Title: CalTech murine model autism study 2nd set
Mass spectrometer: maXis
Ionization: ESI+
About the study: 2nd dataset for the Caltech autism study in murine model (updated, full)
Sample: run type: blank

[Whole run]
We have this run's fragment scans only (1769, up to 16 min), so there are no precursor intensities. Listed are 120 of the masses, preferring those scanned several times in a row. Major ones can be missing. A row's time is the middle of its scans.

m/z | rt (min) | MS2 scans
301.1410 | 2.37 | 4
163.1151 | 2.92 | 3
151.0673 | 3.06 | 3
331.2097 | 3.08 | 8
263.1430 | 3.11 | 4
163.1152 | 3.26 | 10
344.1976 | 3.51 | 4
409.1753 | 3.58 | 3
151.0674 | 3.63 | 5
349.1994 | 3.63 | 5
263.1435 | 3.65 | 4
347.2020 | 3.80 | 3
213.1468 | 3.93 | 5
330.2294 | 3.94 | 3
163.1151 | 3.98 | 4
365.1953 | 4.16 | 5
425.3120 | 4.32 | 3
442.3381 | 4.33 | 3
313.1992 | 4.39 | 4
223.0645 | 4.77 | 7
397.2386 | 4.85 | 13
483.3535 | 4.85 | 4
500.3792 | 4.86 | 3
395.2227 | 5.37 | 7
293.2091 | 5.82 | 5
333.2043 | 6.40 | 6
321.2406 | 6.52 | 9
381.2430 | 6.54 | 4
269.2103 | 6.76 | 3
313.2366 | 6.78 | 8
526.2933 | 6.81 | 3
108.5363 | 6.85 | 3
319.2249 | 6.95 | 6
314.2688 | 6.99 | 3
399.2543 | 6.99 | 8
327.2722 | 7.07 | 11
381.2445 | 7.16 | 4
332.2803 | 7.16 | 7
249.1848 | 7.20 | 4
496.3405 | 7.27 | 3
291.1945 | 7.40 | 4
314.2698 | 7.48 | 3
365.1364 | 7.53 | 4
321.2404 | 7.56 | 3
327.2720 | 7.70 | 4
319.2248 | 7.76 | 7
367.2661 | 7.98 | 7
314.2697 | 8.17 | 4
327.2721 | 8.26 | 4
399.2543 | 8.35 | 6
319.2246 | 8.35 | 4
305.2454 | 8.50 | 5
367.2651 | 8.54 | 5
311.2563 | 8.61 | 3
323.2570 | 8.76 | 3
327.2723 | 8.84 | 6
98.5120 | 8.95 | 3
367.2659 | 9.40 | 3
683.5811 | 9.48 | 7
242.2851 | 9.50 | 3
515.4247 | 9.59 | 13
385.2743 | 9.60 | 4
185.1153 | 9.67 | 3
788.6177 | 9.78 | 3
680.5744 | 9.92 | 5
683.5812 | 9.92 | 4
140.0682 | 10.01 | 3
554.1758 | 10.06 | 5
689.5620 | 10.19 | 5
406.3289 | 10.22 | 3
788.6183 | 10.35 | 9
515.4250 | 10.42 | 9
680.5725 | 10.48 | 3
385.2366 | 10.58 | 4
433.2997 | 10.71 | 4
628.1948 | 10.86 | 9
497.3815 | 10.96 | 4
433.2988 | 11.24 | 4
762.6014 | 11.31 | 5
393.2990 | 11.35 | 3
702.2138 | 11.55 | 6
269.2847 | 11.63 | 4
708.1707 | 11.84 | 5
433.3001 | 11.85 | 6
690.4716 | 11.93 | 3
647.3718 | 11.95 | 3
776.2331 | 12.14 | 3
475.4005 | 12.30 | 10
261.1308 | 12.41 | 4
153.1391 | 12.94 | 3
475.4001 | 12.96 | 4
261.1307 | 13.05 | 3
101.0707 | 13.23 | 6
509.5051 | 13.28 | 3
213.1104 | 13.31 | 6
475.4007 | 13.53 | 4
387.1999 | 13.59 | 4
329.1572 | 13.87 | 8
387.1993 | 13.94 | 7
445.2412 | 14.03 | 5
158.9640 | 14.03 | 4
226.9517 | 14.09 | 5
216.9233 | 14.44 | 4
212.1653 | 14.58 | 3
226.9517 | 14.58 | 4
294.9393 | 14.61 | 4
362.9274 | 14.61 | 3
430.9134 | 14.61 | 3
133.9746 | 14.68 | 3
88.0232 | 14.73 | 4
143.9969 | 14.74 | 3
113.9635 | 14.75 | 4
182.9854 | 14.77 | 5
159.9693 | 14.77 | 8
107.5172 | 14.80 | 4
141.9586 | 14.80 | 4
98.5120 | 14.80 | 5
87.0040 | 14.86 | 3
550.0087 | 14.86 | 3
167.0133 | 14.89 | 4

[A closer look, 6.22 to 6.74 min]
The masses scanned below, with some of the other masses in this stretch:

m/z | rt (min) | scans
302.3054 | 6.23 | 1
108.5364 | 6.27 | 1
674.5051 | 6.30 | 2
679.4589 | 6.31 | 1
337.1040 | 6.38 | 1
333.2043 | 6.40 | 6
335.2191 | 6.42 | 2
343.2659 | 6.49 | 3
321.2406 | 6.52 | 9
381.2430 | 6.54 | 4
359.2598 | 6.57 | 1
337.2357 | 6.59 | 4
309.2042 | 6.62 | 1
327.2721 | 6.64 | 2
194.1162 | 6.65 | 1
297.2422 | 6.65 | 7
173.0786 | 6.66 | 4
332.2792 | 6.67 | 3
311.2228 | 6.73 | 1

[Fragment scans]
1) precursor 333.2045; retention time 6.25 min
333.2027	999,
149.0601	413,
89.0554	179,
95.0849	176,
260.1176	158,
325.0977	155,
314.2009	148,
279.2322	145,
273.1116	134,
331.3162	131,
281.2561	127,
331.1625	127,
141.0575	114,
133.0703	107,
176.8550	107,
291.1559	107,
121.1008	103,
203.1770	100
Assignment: Neutral losses: C3H6 to 291.1559.

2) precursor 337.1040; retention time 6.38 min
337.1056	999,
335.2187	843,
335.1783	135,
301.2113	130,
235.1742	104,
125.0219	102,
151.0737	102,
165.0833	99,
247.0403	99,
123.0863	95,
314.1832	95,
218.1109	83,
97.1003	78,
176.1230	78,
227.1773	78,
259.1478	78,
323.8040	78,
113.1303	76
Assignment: Fragments with one fitting formula: 97.1003 C7H13+.

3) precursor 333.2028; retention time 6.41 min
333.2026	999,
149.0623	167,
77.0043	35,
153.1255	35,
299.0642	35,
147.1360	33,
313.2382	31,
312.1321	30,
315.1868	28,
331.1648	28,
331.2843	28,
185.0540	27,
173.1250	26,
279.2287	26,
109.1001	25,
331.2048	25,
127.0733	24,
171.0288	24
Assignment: No confident match or formula.

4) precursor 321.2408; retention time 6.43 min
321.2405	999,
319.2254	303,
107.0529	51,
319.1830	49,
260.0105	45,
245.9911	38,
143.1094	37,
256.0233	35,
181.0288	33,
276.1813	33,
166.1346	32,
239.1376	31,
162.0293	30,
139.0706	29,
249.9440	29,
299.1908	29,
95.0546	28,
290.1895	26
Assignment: Tentative composition C18H34NaO3+. Another ion of the same compound would help confirm this.

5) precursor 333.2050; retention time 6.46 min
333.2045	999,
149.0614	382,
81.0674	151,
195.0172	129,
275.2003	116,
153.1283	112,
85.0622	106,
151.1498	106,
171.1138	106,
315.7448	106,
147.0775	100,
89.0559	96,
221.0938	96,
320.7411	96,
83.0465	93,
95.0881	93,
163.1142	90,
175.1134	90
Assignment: Tentative composition C18H30NaO4+. This spectrum alone may not be enough to confirm it.

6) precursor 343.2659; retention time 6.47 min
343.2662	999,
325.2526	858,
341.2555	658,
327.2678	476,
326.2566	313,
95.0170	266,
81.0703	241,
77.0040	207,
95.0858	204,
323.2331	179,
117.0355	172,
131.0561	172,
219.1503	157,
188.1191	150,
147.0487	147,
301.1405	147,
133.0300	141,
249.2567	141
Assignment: Fragments with one fitting formula: 95.0858 C7H11+, 81.0703 C6H9+.

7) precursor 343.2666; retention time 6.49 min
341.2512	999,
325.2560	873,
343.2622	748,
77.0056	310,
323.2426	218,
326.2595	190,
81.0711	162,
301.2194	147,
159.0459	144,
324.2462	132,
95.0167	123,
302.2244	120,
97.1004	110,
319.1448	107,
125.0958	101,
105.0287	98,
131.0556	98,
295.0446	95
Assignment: Neutral losses: H2O to 325.2560, C3H6 to 301.2194. Fragments with one fitting formula: 97.1004 C7H13+, 81.0711 C6H9+. Candidate ion formulas, none certain: C20H39O2S+, score 0.15.

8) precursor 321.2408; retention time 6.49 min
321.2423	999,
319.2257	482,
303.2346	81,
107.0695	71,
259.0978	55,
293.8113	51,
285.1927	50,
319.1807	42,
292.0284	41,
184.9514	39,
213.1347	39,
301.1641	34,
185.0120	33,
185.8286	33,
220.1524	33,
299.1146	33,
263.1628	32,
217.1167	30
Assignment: Tentative composition C18H34NaO3+. Another ion of the same compound would help confirm this.

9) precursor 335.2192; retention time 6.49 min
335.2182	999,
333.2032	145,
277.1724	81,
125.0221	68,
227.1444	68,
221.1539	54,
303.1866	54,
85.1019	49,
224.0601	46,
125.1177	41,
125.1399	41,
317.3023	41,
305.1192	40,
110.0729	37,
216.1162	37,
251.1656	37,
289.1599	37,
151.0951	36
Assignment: Tentative composition C18H32NaO4+.

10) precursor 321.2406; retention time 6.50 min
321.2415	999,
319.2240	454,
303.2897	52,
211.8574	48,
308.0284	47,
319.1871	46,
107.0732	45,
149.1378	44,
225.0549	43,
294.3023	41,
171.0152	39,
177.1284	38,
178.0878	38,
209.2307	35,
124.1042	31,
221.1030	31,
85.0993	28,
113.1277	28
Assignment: Tentative composition C18H34NaO3+. Another ion of the same compound would help confirm this.

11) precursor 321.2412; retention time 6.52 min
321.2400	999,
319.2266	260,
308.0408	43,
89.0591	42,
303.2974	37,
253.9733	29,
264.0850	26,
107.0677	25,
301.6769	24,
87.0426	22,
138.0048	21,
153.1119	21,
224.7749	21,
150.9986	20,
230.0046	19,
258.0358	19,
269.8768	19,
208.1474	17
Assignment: Fragments with one fitting formula: 89.0591 C4H9O2+.

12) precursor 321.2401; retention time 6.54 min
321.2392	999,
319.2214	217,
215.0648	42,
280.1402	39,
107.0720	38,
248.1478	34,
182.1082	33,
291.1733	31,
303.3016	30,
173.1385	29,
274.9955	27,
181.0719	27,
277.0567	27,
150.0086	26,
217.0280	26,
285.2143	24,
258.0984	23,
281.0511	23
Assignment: Tentative composition C18H34NaO3+. Another ion of the same compound would help confirm this.

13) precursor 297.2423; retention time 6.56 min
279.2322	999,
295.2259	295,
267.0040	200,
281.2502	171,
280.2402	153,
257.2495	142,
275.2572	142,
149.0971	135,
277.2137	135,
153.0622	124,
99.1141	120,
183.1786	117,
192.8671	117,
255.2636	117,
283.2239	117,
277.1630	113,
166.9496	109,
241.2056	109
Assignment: Neutral losses: H2O to 279.2322. Candidate ion formulas, none certain: C18H33O3+, score 0.89. The first would be C18H32O3 as [M+H]+. Assuming C18H33O3+: fragment formulas: 279.2322 C18H31O2+, 149.0971 C10H13O+.

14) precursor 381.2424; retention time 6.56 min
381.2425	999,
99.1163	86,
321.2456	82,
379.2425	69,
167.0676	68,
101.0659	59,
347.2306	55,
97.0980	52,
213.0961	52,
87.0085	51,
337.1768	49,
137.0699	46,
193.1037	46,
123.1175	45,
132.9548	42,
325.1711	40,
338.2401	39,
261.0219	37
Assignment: Fragments with one fitting formula: 123.1175 C9H15+, 99.1163 C7H15+, 87.0085 C3H3O3+.

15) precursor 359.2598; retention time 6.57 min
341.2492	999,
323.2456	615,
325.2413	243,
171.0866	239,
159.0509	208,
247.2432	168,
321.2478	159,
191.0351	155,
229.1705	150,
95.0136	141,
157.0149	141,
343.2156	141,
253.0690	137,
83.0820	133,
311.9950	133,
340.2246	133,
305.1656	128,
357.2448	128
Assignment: Neutral losses: H2O to 341.2492. Tentative composition C23H35O3+. Much of the strong signal is not assigned to this ion.

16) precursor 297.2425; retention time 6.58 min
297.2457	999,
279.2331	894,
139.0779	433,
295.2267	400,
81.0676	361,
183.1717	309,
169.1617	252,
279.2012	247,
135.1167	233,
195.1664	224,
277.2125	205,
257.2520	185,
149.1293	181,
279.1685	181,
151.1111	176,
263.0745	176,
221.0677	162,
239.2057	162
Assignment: Neutral losses: H2O to 279.2331. Fragments with one fitting formula: 135.1167 C10H15+.

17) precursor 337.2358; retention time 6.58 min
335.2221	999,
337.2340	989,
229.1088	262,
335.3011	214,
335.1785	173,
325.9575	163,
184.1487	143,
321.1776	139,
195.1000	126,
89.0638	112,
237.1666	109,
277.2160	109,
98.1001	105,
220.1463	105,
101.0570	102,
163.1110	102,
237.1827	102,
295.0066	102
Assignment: Neutral losses: C2H4O2 to 277.2160.

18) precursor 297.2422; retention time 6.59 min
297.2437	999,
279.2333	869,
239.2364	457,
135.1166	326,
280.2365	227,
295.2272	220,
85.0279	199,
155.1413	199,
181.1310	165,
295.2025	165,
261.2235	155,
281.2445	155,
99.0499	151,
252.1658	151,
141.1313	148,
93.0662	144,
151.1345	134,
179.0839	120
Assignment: Neutral losses: H2O to 279.2333. Peaks explained: 279.2333 C18H31O2+, 239.2364 C16H31O+, 135.1166 C10H15+, 85.0279 C4H5O2+. Ion formula C18H33O3+; adduct and structure open.

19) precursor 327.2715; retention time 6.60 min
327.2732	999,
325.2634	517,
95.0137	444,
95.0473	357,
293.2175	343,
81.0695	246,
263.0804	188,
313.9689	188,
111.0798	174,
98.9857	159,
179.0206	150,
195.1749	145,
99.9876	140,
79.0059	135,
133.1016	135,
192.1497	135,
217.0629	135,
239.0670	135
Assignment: Fragments with one fitting formula: 95.0137 C5H3O2+.

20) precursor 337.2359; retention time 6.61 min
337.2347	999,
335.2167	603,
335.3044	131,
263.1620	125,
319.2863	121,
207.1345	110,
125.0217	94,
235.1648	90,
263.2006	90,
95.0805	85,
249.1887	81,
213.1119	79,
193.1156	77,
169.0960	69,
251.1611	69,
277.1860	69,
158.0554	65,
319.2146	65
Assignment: Unassigned.

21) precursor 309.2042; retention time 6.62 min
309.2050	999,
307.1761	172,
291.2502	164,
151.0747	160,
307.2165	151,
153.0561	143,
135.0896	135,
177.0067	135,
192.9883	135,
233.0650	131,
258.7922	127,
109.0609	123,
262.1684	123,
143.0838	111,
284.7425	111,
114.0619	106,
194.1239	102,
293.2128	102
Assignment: Tentative composition C18H29O4+. This scan alone may not settle the call. Much of the strong signal is not assigned to this ion.

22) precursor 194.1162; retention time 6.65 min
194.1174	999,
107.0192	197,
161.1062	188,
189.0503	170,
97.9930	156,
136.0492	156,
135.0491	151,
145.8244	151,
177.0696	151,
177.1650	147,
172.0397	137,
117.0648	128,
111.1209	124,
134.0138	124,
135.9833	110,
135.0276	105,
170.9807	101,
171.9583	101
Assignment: Tentative composition C11H16NO2+. This scan alone may not settle the call. Much of the strong signal is not assigned to this ion.

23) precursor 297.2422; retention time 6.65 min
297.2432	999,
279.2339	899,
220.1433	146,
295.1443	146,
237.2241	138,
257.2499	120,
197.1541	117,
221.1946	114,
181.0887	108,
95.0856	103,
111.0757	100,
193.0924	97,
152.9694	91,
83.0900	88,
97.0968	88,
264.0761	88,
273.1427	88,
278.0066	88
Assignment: A weak lead: FA 18:2;O, C18H32O3, [M+H]+. Confidence 0.57.

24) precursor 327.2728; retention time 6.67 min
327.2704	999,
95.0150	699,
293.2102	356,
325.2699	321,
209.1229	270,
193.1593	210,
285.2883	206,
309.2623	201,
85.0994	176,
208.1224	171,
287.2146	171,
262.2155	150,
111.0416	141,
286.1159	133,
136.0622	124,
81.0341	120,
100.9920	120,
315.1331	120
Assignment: Neutral losses: H2O to 309.2623.

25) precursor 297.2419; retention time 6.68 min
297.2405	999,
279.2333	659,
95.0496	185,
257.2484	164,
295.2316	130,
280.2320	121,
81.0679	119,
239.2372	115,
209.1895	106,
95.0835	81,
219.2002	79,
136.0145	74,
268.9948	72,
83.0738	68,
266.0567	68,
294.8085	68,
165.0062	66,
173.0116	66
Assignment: Fragment formulas: 279.2333 C18H31O2+, 239.2372 C16H31O+, 95.0496 C6H7O+. Tentative composition C18H33O3+. Confidence 0.90.

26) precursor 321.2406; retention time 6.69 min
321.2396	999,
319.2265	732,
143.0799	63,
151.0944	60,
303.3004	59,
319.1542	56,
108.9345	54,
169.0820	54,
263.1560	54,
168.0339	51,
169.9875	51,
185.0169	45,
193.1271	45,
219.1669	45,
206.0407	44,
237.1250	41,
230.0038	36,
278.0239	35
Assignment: Tentative composition C18H34NaO3+. Another ion of the same compound would help confirm this.

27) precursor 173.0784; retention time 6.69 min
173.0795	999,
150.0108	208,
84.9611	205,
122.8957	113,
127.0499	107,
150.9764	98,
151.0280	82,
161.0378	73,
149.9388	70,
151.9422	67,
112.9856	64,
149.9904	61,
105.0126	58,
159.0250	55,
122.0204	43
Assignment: Tentative composition C6H14NaO4+. This spectrum alone may not be enough to confirm it.

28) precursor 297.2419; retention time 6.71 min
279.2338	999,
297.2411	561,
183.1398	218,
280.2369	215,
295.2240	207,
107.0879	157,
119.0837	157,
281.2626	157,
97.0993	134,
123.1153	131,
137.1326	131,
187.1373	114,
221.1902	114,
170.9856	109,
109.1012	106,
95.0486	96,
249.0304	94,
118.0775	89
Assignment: A weak lead: FA 18:2;O, C18H32O3, [M+H]+.

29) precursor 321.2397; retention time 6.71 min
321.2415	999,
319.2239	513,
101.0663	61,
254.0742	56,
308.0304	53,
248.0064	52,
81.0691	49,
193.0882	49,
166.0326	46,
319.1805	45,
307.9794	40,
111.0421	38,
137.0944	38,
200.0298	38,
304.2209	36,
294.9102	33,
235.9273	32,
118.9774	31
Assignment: Tentative composition C18H34NaO3+. Another ion of the same compound would help confirm this.

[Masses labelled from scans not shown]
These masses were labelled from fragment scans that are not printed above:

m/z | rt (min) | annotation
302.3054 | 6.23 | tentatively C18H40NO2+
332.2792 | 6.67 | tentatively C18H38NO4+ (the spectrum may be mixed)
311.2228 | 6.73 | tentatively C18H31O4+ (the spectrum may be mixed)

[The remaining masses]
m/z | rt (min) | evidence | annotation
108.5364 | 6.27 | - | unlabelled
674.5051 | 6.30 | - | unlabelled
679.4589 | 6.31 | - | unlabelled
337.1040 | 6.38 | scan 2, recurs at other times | unlabelled (perhaps background, or a peak's tail)
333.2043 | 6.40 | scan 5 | tentatively C18H30NaO4+
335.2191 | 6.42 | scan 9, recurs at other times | tentatively C18H32NaO4+ (perhaps background, or a peak's tail)
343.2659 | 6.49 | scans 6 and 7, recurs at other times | unlabelled (perhaps background, or a peak's tail)
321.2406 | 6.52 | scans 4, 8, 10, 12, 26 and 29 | tentatively C18H34NaO3+
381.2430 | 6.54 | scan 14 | unlabelled
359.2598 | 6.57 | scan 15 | tentatively C23H35O3+ (the spectrum may be mixed)
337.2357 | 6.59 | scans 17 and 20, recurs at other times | unlabelled (perhaps background, or a peak's tail)
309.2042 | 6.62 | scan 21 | tentatively C18H29O4+ (the spectrum may be mixed)
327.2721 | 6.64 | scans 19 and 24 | unlabelled
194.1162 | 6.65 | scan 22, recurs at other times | tentatively C11H16NO2+ (the spectrum may be mixed) (perhaps background, or a peak's tail)
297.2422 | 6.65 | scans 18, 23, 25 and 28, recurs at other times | tentatively FA 18:2;O, C18H32O3 [M+H]+ (perhaps background, or a peak's tail)
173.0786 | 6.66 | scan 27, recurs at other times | tentatively C6H14NaO4+ (perhaps background, or a peak's tail)